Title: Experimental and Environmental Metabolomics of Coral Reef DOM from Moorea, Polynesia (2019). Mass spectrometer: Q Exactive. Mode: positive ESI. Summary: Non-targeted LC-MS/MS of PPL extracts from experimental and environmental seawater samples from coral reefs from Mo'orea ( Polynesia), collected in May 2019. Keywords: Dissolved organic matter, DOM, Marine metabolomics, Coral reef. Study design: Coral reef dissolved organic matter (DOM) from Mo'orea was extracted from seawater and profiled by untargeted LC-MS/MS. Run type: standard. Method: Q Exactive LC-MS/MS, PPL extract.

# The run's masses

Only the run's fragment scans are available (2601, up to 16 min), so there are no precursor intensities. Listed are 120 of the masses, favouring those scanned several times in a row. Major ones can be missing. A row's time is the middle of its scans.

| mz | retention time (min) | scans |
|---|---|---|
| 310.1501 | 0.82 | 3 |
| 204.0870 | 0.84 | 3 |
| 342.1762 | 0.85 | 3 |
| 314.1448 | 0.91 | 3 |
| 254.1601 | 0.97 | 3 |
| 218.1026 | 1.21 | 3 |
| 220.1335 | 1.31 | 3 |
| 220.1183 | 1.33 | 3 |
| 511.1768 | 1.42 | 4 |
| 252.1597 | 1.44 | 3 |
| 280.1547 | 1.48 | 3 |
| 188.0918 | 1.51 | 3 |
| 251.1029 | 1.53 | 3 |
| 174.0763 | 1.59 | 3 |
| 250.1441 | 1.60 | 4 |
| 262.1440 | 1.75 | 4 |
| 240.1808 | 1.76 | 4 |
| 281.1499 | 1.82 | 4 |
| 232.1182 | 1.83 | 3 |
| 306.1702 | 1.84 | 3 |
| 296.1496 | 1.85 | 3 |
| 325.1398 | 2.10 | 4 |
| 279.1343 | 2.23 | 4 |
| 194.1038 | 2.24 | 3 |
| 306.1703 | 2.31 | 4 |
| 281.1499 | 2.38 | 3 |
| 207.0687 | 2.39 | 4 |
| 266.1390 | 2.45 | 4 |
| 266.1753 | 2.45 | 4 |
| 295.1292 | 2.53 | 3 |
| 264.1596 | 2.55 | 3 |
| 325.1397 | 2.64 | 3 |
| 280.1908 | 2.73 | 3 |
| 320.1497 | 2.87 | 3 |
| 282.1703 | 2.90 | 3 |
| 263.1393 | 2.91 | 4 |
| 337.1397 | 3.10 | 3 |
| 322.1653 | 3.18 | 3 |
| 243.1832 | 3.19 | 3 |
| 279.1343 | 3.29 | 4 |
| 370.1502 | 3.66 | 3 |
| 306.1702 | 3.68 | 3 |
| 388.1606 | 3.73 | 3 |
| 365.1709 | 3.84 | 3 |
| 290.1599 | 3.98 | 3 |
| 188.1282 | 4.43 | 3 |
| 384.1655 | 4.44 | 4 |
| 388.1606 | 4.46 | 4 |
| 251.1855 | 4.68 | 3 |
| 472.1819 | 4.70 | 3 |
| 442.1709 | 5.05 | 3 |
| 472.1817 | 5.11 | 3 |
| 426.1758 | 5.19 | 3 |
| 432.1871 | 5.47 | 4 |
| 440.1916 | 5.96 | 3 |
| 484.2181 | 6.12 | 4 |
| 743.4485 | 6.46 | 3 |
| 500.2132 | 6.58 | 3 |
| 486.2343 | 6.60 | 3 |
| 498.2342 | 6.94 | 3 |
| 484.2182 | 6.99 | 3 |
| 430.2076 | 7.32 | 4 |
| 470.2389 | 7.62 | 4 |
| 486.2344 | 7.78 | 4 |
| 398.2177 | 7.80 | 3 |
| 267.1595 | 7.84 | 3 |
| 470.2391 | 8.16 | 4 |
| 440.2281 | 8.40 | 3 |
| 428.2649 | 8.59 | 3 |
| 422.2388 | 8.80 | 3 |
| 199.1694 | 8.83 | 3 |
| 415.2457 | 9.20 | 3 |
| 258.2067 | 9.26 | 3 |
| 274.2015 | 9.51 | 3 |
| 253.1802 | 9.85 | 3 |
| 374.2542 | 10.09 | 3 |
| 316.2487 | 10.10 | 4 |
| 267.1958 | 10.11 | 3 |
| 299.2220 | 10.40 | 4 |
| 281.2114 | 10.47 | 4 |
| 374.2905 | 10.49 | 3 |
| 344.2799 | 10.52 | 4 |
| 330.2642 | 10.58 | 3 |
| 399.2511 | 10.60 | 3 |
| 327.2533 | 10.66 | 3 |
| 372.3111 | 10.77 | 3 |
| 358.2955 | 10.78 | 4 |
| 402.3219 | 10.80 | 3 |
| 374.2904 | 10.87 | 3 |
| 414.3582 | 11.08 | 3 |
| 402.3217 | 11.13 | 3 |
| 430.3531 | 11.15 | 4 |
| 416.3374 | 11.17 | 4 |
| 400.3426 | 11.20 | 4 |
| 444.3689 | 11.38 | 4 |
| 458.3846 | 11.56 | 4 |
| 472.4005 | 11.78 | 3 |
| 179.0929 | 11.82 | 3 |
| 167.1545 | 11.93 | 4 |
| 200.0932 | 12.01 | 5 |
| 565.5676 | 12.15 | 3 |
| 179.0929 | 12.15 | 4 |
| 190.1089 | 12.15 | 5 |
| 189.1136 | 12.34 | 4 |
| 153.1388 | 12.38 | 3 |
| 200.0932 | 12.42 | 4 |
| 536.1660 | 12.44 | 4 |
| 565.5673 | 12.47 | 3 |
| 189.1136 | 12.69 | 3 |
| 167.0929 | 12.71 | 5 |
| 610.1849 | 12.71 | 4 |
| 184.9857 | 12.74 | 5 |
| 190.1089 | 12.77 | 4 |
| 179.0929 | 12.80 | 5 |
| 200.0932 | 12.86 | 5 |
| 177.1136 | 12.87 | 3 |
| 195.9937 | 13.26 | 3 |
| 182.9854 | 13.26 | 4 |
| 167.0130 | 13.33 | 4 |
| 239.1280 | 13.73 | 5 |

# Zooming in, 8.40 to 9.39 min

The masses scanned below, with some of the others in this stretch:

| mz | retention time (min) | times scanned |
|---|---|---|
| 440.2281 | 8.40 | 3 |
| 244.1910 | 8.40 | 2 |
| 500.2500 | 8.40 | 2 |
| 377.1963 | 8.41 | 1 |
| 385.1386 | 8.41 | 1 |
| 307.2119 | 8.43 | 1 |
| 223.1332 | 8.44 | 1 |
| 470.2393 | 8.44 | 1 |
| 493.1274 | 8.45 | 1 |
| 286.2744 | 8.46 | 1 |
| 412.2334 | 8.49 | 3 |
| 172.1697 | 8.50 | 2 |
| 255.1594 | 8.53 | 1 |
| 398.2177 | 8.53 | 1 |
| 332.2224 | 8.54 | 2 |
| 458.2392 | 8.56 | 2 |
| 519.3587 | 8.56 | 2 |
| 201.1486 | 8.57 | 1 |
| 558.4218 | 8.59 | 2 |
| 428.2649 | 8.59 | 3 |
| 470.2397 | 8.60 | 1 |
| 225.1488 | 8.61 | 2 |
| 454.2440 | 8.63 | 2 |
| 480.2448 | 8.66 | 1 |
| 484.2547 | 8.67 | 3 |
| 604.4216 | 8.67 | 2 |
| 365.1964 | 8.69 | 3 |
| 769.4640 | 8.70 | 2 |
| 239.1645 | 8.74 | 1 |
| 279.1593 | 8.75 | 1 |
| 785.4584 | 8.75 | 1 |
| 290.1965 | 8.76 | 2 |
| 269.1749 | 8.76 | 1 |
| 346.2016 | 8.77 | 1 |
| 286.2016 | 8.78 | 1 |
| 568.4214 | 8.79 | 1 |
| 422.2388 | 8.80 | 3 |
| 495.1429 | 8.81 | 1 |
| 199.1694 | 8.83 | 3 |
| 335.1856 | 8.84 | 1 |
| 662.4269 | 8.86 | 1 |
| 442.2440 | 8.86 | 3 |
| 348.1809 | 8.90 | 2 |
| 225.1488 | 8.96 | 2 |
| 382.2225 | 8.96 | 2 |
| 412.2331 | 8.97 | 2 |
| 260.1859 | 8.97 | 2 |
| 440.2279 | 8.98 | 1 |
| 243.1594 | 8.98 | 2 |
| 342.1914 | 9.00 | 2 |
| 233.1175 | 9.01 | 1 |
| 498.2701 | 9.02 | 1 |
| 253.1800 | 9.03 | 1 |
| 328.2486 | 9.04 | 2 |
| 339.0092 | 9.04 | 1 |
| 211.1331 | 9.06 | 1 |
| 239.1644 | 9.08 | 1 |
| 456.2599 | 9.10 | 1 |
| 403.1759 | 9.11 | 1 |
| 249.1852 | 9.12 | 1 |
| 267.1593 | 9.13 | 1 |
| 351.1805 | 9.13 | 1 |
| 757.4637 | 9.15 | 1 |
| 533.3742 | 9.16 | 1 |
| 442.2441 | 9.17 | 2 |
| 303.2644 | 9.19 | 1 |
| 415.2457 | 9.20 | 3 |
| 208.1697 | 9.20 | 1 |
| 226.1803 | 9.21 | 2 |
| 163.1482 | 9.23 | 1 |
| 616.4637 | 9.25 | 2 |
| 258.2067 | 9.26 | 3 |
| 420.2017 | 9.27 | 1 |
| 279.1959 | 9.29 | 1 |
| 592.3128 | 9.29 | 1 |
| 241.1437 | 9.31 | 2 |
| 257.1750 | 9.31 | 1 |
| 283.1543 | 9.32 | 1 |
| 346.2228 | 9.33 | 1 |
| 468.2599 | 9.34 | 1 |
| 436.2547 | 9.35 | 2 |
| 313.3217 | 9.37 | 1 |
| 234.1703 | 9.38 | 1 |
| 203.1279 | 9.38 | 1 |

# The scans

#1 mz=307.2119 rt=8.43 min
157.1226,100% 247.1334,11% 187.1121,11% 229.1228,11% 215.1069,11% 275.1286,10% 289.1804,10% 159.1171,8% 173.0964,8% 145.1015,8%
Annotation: Likely formula C15H30O6 ([M+H]+, ion C15H31O6+). Estimated probability 1.00.
Peak formulas, by exact mass:
  m/z 145.1015 C11H13+
  m/z 157.1226 C9H17O2+ (C6H14O4 lost)
  m/z 159.1171 C12H15+

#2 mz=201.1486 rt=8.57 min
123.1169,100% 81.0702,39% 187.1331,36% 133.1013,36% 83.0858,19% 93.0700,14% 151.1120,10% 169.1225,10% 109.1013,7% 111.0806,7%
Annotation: Likely formula C11H20O3 ([M+H]+, ion C11H21O3+). Estimated probability 0.93.
Peak formulas, by exact mass:
  m/z 81.0702 C6H9+ (C5H12O3 lost)
  m/z 83.0858 C6H11+ (C5H10O3 lost)
  m/z 93.0700 C7H9+
  m/z 109.1013 C8H13+ (C3H8O3 lost)
  m/z 111.0806 C7H11O+ (C4H10O2 lost)
  m/z 123.1169 C9H15+ (C2H6O3 lost)
  m/z 133.1013 C10H13+
  m/z 151.1120 C10H15O+
  m/z 169.1225 C10H17O2+ (CH4O lost)
  m/z 187.1331 C10H19O3+ (CH2 lost)

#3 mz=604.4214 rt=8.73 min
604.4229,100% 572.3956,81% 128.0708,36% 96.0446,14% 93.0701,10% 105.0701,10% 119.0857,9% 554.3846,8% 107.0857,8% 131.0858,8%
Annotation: Composition C35H58NO7+; not identified further. Estimated probability 0.99.
Peak formulas, by exact mass:
  m/z 93.0701 C7H9+
  m/z 96.0446 C5H6NO+
  m/z 105.0701 C8H9+
  m/z 107.0857 C8H11+
  m/z 119.0857 C9H11+
  m/z 128.0708 C6H10NO2+
  m/z 131.0858 C10H11+
  m/z 554.3846 C34H52NO5+
  m/z 572.3956 C34H54NO6+ (CH4O lost)
  m/z 604.4229 C35H58NO7+ (precursor)

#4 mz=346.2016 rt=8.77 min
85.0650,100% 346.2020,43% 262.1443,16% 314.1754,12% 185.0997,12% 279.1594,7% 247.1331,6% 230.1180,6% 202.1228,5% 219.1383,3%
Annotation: Composition C20H28NO4+; not identified further. Estimated probability 1.00.
Peak formulas, by exact mass:
  m/z 85.0650 C5H9O+
  m/z 202.1228 C13H16NO+ (C7H12O3 lost)
  m/z 230.1180 C14H16NO2+ (C6H12O2 lost)
  m/z 247.1331 C15H19O3+ (C5H9NO lost)
  m/z 262.1443 C15H20NO3+ (C5H8O lost)
  m/z 279.1594 C16H23O4+ (C4H5N lost)
  m/z 314.1754 C19H24NO3+ (CH4O lost)
  m/z 346.2020 C20H28NO4+ (precursor)

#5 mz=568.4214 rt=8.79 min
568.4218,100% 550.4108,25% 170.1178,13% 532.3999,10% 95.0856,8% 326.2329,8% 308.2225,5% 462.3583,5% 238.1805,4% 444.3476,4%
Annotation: Composition C32H58NO7+; not identified further. Estimated probability 0.99.
Peak formulas, by exact mass:
  m/z 95.0856 C7H11+
  m/z 170.1178 C9H16NO2+
  m/z 238.1805 C14H24NO2+
  m/z 308.2225 C18H30NO3+
  m/z 326.2329 C18H32NO4+
  m/z 462.3583 C28H48NO4+ (C4H10O3 lost)
  m/z 532.3999 C32H54NO5+ (2 H2O lost)
  m/z 550.4108 C32H56NO6+ (H2O lost)
  m/z 568.4218 C32H58NO7+ (precursor)

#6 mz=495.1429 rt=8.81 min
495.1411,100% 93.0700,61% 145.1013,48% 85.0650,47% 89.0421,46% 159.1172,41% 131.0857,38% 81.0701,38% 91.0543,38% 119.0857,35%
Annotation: Fragments with one fitting formula: 159.1172 C12H15+, 145.1013 C11H13+, 131.0857 C10H11+, 119.0857 C9H11+, 93.0700 C7H9+, 91.0543 C7H7+, 85.0650 C5H9O+, 81.0701 C6H9+. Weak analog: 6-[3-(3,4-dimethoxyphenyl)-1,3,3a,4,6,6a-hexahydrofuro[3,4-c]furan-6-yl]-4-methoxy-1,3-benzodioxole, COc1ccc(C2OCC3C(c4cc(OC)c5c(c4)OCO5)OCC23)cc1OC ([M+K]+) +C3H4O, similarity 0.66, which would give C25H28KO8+.

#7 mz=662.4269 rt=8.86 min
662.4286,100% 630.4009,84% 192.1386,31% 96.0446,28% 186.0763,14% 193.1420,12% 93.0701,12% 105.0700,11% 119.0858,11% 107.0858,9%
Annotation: Composition C37H60NO9+; not identified further. Estimated probability 0.97.
Peak formulas, by exact mass:
  m/z 93.0701 C7H9+
  m/z 96.0446 C5H6NO+
  m/z 105.0700 C8H9+
  m/z 107.0858 C8H11+
  m/z 119.0858 C9H11+
  m/z 186.0763 C8H12NO4+
  m/z 192.1386 C12H18NO+
  m/z 630.4009 C36H56NO8+ (CH4O lost)
  m/z 662.4286 C37H60NO9+ (precursor)

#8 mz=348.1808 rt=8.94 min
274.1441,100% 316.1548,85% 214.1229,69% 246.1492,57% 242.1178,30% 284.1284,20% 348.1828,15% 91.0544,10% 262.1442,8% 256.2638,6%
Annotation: Likely formula C19H25NO5 ([M+H]+, ion C19H26NO5+). Estimated probability 0.98.
Peak formulas, by exact mass:
  m/z 91.0544 C7H7+
  m/z 214.1229 C14H16NO+ (C5H10O4 lost)
  m/z 242.1178 C15H16NO2+ (C4H10O3 lost)
  m/z 246.1492 C15H20NO2+ (C4H6O3 lost)
  m/z 262.1442 C15H20NO3+ (C4H6O2 lost)
  m/z 274.1441 C16H20NO3+ (C3H6O2 lost)
  m/z 284.1284 C17H18NO3+
  m/z 316.1548 C18H22NO4+ (CH4O lost)
  m/z 348.1828 C19H26NO5+ (precursor)

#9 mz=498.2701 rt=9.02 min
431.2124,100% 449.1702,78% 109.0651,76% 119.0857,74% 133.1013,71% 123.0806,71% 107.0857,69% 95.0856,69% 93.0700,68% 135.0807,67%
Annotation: Ion formula probably C25H40NO9+. Estimated probability 0.86.
Peak formulas, by exact mass:
  m/z 93.0700 C7H9+
  m/z 95.0856 C7H11+
  m/z 107.0857 C8H11+
  m/z 109.0651 C7H9O+
  m/z 119.0857 C9H11+
  m/z 123.0806 C8H11O+
  m/z 133.1013 C10H13+
  m/z 135.0807 C9H11O+

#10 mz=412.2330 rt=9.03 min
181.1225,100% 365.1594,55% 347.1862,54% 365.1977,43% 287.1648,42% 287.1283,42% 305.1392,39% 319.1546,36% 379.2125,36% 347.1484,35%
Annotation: Likely formula C21H30O7 ([M+NH4]+, ion C21H34NO7+). Estimated probability 0.72.
Peak formulas, by exact mass:
  m/z 181.1225 C11H17O2+
  m/z 287.1648 C18H23O3+
  m/z 319.1546 C18H23O5+
  m/z 347.1862 C20H27O5+

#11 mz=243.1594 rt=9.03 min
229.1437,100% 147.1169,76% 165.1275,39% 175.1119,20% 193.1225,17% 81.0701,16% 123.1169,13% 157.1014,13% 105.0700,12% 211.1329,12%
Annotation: A weak lead: FA 12:2;O2 methyl ester, C13H22O4, [M+H]+. Estimated probability 0.55.
Peak formulas, by exact mass:
  m/z 81.0701 C6H9+ (C7H14O4 lost)
  m/z 105.0700 C8H9+
  m/z 123.1169 C9H15+ (C4H8O4 lost)
  m/z 147.1169 C11H15+
  m/z 157.1014 C12H13+
  m/z 165.1275 C11H17O+ (C2H6O3 lost)
  m/z 175.1119 C12H15O+
  m/z 193.1225 C12H17O2+
  m/z 211.1329 C12H19O3+ (CH4O lost)
  m/z 229.1437 C12H21O4+ (CH2 lost)

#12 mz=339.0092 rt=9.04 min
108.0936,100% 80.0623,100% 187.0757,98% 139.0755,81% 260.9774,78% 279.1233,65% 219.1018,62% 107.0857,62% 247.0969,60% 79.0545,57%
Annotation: Fragments with one fitting formula: 107.0857 C8H11+, 79.0545 C6H7+.

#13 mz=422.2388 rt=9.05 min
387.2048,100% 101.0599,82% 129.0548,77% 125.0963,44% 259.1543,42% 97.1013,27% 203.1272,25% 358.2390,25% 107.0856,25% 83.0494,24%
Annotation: Likely formula C19H32O9 ([M+NH4]+, ion C19H36NO9+). Estimated probability 0.99.
Peak formulas, by exact mass:
  m/z 83.0494 C5H7O+
  m/z 97.1013 C7H13+
  m/z 101.0599 C5H9O2+
  m/z 107.0856 C8H11+
  m/z 125.0963 C8H13O+
  m/z 129.0548 C6H9O3+
  m/z 203.1272 C10H19O4+
  m/z 259.1543 C13H23O5+ (C6H13NO4 lost)

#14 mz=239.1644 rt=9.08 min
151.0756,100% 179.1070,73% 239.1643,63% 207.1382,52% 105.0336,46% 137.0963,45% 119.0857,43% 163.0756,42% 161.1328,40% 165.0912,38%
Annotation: Composition C14H23O3+; not identified further. Estimated probability 0.99.
Peak formulas, by exact mass:
  m/z 105.0336 C7H5O+
  m/z 119.0857 C9H11+ (C5H12O3 lost)
  m/z 137.0963 C9H13O+ (C5H10O2 lost)
  m/z 151.0756 C9H11O2+ (C5H12O lost)
  m/z 161.1328 C12H17+ (C2H6O3 lost)
  m/z 165.0912 C10H13O2+ (C4H10O lost)
  m/z 179.1070 C11H15O2+ (C3H8O lost)
  m/z 207.1382 C13H19O2+ (CH4O lost)
  m/z 239.1643 C14H23O3+ (precursor)

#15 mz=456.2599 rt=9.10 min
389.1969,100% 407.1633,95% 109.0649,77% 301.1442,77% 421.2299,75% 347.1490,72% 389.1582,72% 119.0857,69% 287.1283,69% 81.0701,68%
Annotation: Likely formula C23H34O8 ([M+NH4]+, ion C23H38NO8+). Estimated probability 0.96.
Peak formulas, by exact mass:
  m/z 81.0701 C6H9+
  m/z 109.0649 C7H9O+
  m/z 119.0857 C9H11+
  m/z 389.1969 C22H29O6+

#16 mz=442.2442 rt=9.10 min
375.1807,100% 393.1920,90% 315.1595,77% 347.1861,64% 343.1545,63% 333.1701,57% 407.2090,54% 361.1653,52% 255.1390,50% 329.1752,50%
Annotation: Likely formula C22H32O8 ([M+NH4]+, ion C22H36NO8+). Estimated probability 0.98.
Peak formulas, by exact mass:
  m/z 315.1595 C19H23O4+
  m/z 329.1752 C20H25O4+
  m/z 333.1701 C19H25O5+
  m/z 343.1545 C20H23O5+
  m/z 347.1861 C20H27O5+
  m/z 361.1653 C20H25O6+
  m/z 375.1807 C21H27O6+
  m/z 393.1920 C21H29O7+

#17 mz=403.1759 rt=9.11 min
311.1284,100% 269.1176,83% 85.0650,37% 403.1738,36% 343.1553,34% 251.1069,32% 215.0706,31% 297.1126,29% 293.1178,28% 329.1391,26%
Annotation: Likely formula C22H26O7 ([M+H]+, ion C22H27O7+). Estimated probability 0.70.
Peak formulas, by exact mass:
  m/z 85.0650 C5H9O+
  m/z 215.0706 C13H11O3+ (C9H16O4 lost)
  m/z 251.1069 C17H15O2+ (C5H12O5 lost)
  m/z 269.1176 C17H17O3+ (C5H10O4 lost)
  m/z 293.1178 C19H17O3+
  m/z 297.1126 C18H17O4+ (C4H10O3 lost)
  m/z 311.1284 C19H19O4+ (C3H8O3 lost)
  m/z 329.1391 C19H21O5+ (C3H6O2 lost)
  m/z 343.1553 C20H23O5+ (C2H4O2 lost)
  m/z 403.1738 C22H27O7+ (precursor)

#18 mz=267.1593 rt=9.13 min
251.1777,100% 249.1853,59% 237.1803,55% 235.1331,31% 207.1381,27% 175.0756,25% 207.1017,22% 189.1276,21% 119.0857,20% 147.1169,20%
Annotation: Composition C15H23O4+; not identified further. Estimated probability 1.00.
Peak formulas, by exact mass:
  m/z 119.0857 C9H11+ (C6H12O4 lost)
  m/z 147.1169 C11H15+ (C4H8O4 lost)
  m/z 189.1276 C13H17O+ (C2H6O3 lost)
  m/z 207.1017 C12H15O3+ (C3H8O lost)
  m/z 207.1381 C13H19O2+ (C2H4O2 lost)
  m/z 235.1331 C14H19O3+ (CH4O lost)

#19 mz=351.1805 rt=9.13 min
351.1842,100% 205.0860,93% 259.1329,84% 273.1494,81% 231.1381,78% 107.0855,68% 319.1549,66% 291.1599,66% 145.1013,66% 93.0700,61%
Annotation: Composition C19H27O6+; not identified further. Estimated probability 0.99.
Peak formulas, by exact mass:
  m/z 93.0700 C7H9+
  m/z 107.0855 C8H11+
  m/z 145.1013 C11H13+
  m/z 205.0860 C12H13O3+ (C7H14O3 lost)
  m/z 231.1381 C15H19O2+ (C4H8O4 lost)
  m/z 259.1329 C16H19O3+ (C3H8O3 lost)
  m/z 273.1494 C17H21O3+ (C2H6O3 lost)
  m/z 291.1599 C17H23O4+ (C2H4O2 lost)
  m/z 319.1549 C18H23O5+ (CH4O lost)
  m/z 351.1842 C19H27O6+ (precursor)

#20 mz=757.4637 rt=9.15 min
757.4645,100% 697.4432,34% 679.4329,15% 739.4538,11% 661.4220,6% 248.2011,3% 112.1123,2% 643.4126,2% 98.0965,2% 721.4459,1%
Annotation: Likely formula C42H64N2O10 ([M+H]+, ion C42H65N2O10+). Estimated probability 0.73.
Peak formulas, by exact mass:
  m/z 98.0965 C6H12N+
  m/z 112.1123 C7H14N+
  m/z 248.2011 C16H26NO+
  m/z 643.4126 C40H55N2O5+
  m/z 661.4220 C40H57N2O6+
  m/z 679.4329 C40H59N2O7+ (C2H6O3 lost)
  m/z 697.4432 C40H61N2O8+ (C2H4O2 lost)
  m/z 739.4538 C42H63N2O9+ (H2O lost)
  m/z 757.4645 C42H65N2O10+ (precursor)
Candidates for C42H64N2O10 [M+H]+, with the chance of each:
  CNCCNCC1(O)C2OC(=O)C=C2C2C(CC3(O)C2(C)CCC2C3(O)CC3CC(C(C)C4CCCC4)CCC4C(O)CCC2(C=O)C34OC(C)=O)C1O (in silico) (5%)
  CNCCNCC1(O)C2OC(=O)C=C2C2C(CC3(OC(C)=O)C2(C)CCC2C3(O)CC3CC(C(C)C4CCCC4)CCC4C(O)CCC2(C=O)C34O)C1O (in silico) (3%)
  CNCCNCC1(O)C2OC(=O)C=C2C2C(CC3(O)C2(C)CCC2C3(O)CC3CC(C(C)C4CCCC4)CCC4C(OC(C)=O)CCC2(C=O)C34O)C1O (in silico) (3%)
  something else (89%)

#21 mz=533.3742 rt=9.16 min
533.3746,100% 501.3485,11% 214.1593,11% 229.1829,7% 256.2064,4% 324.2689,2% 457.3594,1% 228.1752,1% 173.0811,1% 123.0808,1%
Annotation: Precursor loses CH4O to 501.3485. Candidate ion formulas, none certain: C34H49N2O3+ 0.66. Top candidate: [M+H]+ of C34H48N2O3. Under C34H49N2O3+: fragments: 501.3485 C33H45N2O2+, 457.3594 C32H45N2+, 324.2689 C23H34N+, 256.2064 C18H26N+, 228.1752 C16H22N+, 214.1593 C15H20N+, 123.0808 C8H11O+.

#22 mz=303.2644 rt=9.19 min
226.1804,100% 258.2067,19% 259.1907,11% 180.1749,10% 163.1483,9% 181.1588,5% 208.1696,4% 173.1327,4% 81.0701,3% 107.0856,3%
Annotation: Ion formula probably C16H35N2O3+. Estimated probability 0.60.
Peak formulas, by exact mass:
  m/z 163.1483 C12H19+
  m/z 208.1696 C13H22NO+
  m/z 226.1804 C13H24NO2+
  m/z 258.2067 C14H28NO3+ (C2H7N lost)

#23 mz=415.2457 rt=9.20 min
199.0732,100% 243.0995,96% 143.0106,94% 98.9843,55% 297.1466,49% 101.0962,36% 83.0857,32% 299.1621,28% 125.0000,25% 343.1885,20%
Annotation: Level 3: C18H39O8P | [M+H]+ | CCCCOCCOP(=O)(OCCOCCCC)OCCOCCC(C)O or isomer.
Peak formulas, by exact mass:
  m/z 83.0857 C6H11+
  m/z 98.9843 H4O4P+
  m/z 101.0962 C6H13O+
  m/z 125.0000 C2H6O4P+
  m/z 143.0106 C2H8O5P+
  m/z 199.0732 C6H16O5P+
  m/z 243.0995 C8H20O6P+ (C10H20O2 lost)
  m/z 297.1466 C12H26O6P+ (C6H14O2 lost)
  m/z 299.1621 C12H28O6P+ (C6H12O2 lost)
  m/z 343.1885 C14H32O7P+ (C4H8O lost)

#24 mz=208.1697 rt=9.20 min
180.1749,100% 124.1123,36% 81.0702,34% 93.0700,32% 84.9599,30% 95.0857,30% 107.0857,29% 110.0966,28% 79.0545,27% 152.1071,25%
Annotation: Ion formula probably C13H22NO+. Estimated probability 0.58.
Peak formulas, by exact mass:
  m/z 79.0545 C6H7+ (C7H15NO lost)
  m/z 81.0702 C6H9+ (C7H13NO lost)
  m/z 93.0700 C7H9+ (C6H13NO lost)
  m/z 95.0857 C7H11+ (C6H11NO lost)
  m/z 107.0857 C8H11+ (C5H11NO lost)
  m/z 110.0966 C7H12N+ (C6H10O lost)
  m/z 124.1123 C8H14N+ (C5H8O lost)
  m/z 152.1071 C9H14NO+ (C4H8 lost)
  m/z 180.1749 C12H22N+ (CO lost)

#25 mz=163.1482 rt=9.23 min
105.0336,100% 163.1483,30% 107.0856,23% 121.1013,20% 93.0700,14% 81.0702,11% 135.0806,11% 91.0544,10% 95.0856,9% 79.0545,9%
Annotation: Composition C12H19+; not identified further. Possibly formed in the source.

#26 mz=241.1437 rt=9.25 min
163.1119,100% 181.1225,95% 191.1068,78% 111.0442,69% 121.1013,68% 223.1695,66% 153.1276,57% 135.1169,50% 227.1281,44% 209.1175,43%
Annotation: Composition C13H21O4+; not identified further. Estimated probability 0.99.
Peak formulas, by exact mass:
  m/z 111.0442 C6H7O2+ (C7H14O2 lost)
  m/z 121.1013 C9H13+ (C4H8O4 lost)
  m/z 135.1169 C10H15+ (C3H6O4 lost)
  m/z 153.1276 C10H17O+ (C3H4O3 lost)
  m/z 163.1119 C11H15O+ (C2H6O3 lost)
  m/z 181.1225 C11H17O2+ (C2H4O2 lost)
  m/z 191.1068 C12H15O2+
  m/z 209.1175 C12H17O3+ (CH4O lost)
  m/z 227.1281 C12H19O4+ (CH2 lost)

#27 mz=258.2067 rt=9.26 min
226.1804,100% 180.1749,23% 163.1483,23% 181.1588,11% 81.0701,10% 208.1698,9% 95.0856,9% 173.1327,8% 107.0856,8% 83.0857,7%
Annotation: Composition C14H28NO3+; not identified further. Estimated probability 1.00. Class: Fatty Acyls.
Peak formulas, by exact mass:
  m/z 81.0701 C6H9+ (C8H19NO3 lost)
  m/z 83.0857 C6H11+ (C8H17NO3 lost)
  m/z 95.0856 C7H11+ (C7H17NO3 lost)
  m/z 107.0856 C8H11+
  m/z 163.1483 C12H19+
  m/z 173.1327 C13H17+
  m/z 180.1749 C12H22N+ (C2H6O3 lost)
  m/z 181.1588 C12H21O+ (C2H7NO2 lost)
  m/z 208.1698 C13H22NO+
  m/z 226.1804 C13H24NO2+ (CH4O lost)

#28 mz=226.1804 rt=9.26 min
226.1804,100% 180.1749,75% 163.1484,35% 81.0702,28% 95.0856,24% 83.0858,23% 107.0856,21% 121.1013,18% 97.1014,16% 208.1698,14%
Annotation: Level 3: related to the [M+H-H2O]+ ion of Brassylic acid, O=C(O)CCCCCCCCCCCC(=O)O, with +HN -O (-0.9840 Da). 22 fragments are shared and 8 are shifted. Ion formula C13H24NO2+. Most simply O replaced by NH (such as acid to amide), position undetermined. The link is tentative.
Peak formulas, by exact mass:
  m/z 81.0702 C6H9+ (C7H15NO2 lost)
  m/z 83.0858 C6H11+ (C7H13NO2 lost)
  m/z 95.0856 C7H11+ (C6H13NO2 lost)
  m/z 97.1014 C7H13+ (C6H11NO2 lost)
  m/z 107.0856 C8H11+ (C5H13NO2 lost)
  m/z 121.1013 C9H13+ (C4H11NO2 lost)
  m/z 163.1484 C12H19+ (CH5NO2 lost)
  m/z 180.1749 C12H22N+ (CH2O2 lost)
  m/z 208.1698 C13H22NO+ (H2O lost)
  m/z 226.1804 C13H24NO2+ (precursor)

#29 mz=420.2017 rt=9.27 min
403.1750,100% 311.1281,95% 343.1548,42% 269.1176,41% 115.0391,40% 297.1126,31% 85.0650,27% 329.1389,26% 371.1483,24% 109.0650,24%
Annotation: Likely formula C22H26O7 ([M+NH4]+, ion C22H30NO7+). Estimated probability 0.99.
Peak formulas, by exact mass:
  m/z 85.0650 C5H9O+
  m/z 109.0650 C7H9O+
  m/z 115.0391 C5H7O3+
  m/z 269.1176 C17H17O3+ (C5H13NO4 lost)
  m/z 311.1281 C19H19O4+
  m/z 329.1389 C19H21O5+ (C3H9NO2 lost)
  m/z 343.1548 C20H23O5+ (C2H7NO2 lost)
  m/z 403.1750 C22H27O7+ (NH3 lost)

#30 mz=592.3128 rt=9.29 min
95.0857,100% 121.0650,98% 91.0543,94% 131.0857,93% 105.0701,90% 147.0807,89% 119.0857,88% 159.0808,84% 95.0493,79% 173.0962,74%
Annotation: Likely formula C31H42O10 ([M+NH4]+, ion C31H46NO10+). Estimated probability 0.91.
Peak formulas, by exact mass:
  m/z 91.0543 C7H7+
  m/z 95.0493 C6H7O+
  m/z 95.0857 C7H11+
  m/z 105.0701 C8H9+
  m/z 119.0857 C9H11+
  m/z 121.0650 C8H9O+
  m/z 131.0857 C10H11+
  m/z 147.0807 C10H11O+
  m/z 159.0808 C11H11O+
  m/z 173.0962 C12H13O+

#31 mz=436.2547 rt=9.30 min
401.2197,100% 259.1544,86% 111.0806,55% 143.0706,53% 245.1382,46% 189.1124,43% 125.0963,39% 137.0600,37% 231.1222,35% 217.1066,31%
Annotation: Composition C20H38NO9+; not identified further. Estimated probability 1.00. Class: Glycerolipids.
Peak formulas, by exact mass:
  m/z 111.0806 C7H11O+
  m/z 125.0963 C8H13O+
  m/z 137.0600 C8H9O2+
  m/z 143.0706 C7H11O3+
  m/z 189.1124 C9H17O4+
  m/z 217.1066 C10H17O5+
  m/z 231.1222 C11H19O5+
  m/z 245.1382 C12H21O5+ (C8H17NO4 lost)
  m/z 259.1544 C13H23O5+ (C7H15NO4 lost)

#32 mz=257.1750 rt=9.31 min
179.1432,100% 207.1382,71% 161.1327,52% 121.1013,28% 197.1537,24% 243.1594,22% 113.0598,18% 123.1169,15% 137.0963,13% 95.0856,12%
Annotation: Composition C14H25O4+; not identified further. Estimated probability 1.00.
Peak formulas, by exact mass:
  m/z 95.0856 C7H11+ (C7H14O4 lost)
  m/z 113.0598 C6H9O2+ (C8H16O2 lost)
  m/z 121.1013 C9H13+ (C5H12O4 lost)
  m/z 123.1169 C9H15+ (C5H10O4 lost)
  m/z 137.0963 C9H13O+ (C5H12O3 lost)
  m/z 161.1327 C12H17+
  m/z 179.1432 C12H19O+ (C2H6O3 lost)
  m/z 197.1537 C12H21O2+ (C2H4O2 lost)
  m/z 207.1382 C13H19O2+
  m/z 243.1594 C13H23O4+ (CH2 lost)

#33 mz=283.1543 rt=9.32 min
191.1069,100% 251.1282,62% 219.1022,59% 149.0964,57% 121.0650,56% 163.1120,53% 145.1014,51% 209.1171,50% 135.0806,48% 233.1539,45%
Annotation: Likely formula C15H22O5 ([M+H]+, ion C15H23O5+). Estimated probability 0.85.
Peak formulas, by exact mass:
  m/z 121.0650 C8H9O+ (C7H14O4 lost)
  m/z 135.0806 C9H11O+ (C6H12O4 lost)
  m/z 145.1014 C11H13+ (C4H10O5 lost)
  m/z 149.0964 C10H13O+ (C5H10O4 lost)
  m/z 163.1120 C11H15O+ (C4H8O4 lost)
  m/z 191.1069 C12H15O2+ (C3H8O3 lost)
  m/z 209.1171 C12H17O3+ (C3H6O2 lost)
  m/z 219.1022 C13H15O3+
  m/z 251.1282 C14H19O4+ (CH4O lost)

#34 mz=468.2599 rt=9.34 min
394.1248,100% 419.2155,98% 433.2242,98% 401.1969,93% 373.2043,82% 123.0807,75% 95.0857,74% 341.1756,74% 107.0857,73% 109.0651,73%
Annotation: Likely formula C24H34O8 ([M+NH4]+, ion C24H38NO8+). Estimated probability 0.95.
Peak formulas, by exact mass:
  m/z 95.0857 C7H11+
  m/z 107.0857 C8H11+
  m/z 109.0651 C7H9O+
  m/z 123.0807 C8H11O+
  m/z 341.1756 C21H25O4+
  m/z 401.1969 C23H29O6+

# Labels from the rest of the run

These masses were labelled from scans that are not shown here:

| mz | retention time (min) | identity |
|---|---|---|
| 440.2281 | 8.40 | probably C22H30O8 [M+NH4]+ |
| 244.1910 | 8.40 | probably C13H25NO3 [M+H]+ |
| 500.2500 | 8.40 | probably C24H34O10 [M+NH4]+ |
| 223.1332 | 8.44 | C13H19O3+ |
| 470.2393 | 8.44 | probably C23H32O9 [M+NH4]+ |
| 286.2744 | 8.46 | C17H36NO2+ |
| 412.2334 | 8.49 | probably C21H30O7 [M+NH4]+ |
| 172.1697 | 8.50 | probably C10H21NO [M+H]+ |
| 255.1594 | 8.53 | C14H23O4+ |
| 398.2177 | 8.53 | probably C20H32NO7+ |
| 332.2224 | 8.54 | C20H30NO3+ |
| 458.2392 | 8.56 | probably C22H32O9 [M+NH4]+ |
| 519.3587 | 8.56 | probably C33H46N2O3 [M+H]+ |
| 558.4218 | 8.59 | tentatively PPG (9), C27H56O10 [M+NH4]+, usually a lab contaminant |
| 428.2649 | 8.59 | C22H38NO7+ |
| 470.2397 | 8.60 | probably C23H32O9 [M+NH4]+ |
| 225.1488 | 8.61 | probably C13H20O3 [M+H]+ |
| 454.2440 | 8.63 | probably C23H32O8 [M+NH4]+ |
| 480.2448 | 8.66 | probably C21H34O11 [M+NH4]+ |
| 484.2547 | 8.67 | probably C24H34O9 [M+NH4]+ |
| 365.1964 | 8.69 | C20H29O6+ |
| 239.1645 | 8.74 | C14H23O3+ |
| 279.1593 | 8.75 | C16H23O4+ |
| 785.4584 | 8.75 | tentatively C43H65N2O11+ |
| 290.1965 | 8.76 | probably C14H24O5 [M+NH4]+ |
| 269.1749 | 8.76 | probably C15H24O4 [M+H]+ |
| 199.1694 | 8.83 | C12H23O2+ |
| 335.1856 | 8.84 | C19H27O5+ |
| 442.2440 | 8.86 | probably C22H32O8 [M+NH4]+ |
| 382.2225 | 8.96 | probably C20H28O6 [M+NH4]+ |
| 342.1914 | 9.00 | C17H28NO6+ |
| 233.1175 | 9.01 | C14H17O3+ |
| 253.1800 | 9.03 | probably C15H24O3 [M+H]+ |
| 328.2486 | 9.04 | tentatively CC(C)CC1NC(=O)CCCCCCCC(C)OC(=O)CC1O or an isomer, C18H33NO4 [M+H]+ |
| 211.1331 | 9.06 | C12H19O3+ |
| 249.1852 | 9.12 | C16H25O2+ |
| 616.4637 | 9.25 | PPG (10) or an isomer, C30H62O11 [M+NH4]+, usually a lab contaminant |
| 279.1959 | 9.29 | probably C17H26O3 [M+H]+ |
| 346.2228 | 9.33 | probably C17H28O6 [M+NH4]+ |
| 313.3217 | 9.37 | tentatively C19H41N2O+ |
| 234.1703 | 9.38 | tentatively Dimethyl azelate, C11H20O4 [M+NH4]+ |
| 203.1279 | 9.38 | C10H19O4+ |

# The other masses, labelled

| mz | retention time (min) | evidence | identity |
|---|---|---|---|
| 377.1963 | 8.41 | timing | probably [M+H-H2O]+ of the molecule that gives 412.2334 (C21H30O7) |
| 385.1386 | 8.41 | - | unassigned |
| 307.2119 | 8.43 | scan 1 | probably C15H30O6 [M+H]+ |
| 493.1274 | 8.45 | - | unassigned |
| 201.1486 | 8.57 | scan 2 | probably C11H20O3 [M+H]+ |
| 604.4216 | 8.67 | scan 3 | C35H58NO7+ |
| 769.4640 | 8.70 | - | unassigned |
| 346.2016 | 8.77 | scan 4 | C20H28NO4+ |
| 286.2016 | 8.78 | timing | probably [M+NH4]+ of the molecule that gives 269.1749 (C15H24O4) |
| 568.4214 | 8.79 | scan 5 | C32H58NO7+ |
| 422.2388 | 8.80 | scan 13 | probably C19H32O9 [M+NH4]+ |
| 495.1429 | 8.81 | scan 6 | unassigned |
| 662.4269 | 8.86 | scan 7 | C37H60NO9+ |
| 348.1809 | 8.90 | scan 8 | probably C19H25NO5 [M+H]+ |
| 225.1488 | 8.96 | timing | probably [M+H-H2O]+ of the molecule that gives 243.1594 (tentatively FA 12:2;O2 methyl ester) |
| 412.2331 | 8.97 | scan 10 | probably C21H30O7 [M+NH4]+ |
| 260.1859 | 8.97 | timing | probably [M+NH4]+ of the molecule that gives 243.1594 (tentatively FA 12:2;O2 methyl ester) |
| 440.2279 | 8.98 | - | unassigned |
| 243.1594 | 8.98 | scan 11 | tentatively FA 12:2;O2 methyl ester, C13H22O4 [M+H]+ |
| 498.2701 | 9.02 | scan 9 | tentatively C25H40NO9+ |
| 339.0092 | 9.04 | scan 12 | unassigned |
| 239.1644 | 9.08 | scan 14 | C14H23O3+ |
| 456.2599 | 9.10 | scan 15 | probably C23H34O8 [M+NH4]+ |
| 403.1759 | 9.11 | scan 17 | probably C22H26O7 [M+H]+ |
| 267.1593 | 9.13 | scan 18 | C15H23O4+ |
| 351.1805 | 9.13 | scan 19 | C19H27O6+ |
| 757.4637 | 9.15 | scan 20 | probably C42H64N2O10 [M+H]+ |
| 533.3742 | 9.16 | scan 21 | unassigned |
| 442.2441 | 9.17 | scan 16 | probably C22H32O8 [M+NH4]+ |
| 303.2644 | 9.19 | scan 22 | tentatively C16H35N2O3+ |
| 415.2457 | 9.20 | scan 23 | tentatively CCCCOCCOP(=O)(OCCOCCCC)OCCOCCC(C)O or an isomer, C18H39O8P [M+H]+, usually a lab contaminant |
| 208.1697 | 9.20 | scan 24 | tentatively C13H22NO+ |
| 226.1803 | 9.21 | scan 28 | C13H24NO2+ |
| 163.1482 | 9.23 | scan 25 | probably C12H19+ |
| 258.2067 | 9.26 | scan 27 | C14H28NO3+ |
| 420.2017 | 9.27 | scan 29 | probably C22H26O7 [M+NH4]+ |
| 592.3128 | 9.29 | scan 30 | probably C31H42O10 [M+NH4]+ |
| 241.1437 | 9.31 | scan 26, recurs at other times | C13H21O4+ (perhaps background, or a peak's tail) |
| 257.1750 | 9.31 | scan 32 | C14H25O4+ |
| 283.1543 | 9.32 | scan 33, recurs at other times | probably C15H22O5 [M+H]+ (perhaps background, or a peak's tail) |
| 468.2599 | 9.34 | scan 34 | probably C24H34O8 [M+NH4]+ |
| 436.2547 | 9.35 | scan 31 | C20H38NO9+ |

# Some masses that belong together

- At 8.49 min, 2 masses probably come from one molecule, C21H30O7: 412.2334 [M+NH4]+ and 377.1963 [M+H-H2O]+.
- At 8.76 min, 2 masses probably come from one molecule, C15H24O4: 269.1749 [M+H]+ and 286.2016 [M+NH4]+.
- At 8.98 min, 3 masses probably come from one molecule, tentatively FA 12:2;O2 methyl ester (C13H22O4): 243.1594 [M+H]+, 260.1859 [M+NH4]+ and 225.1488 [M+H-H2O]+.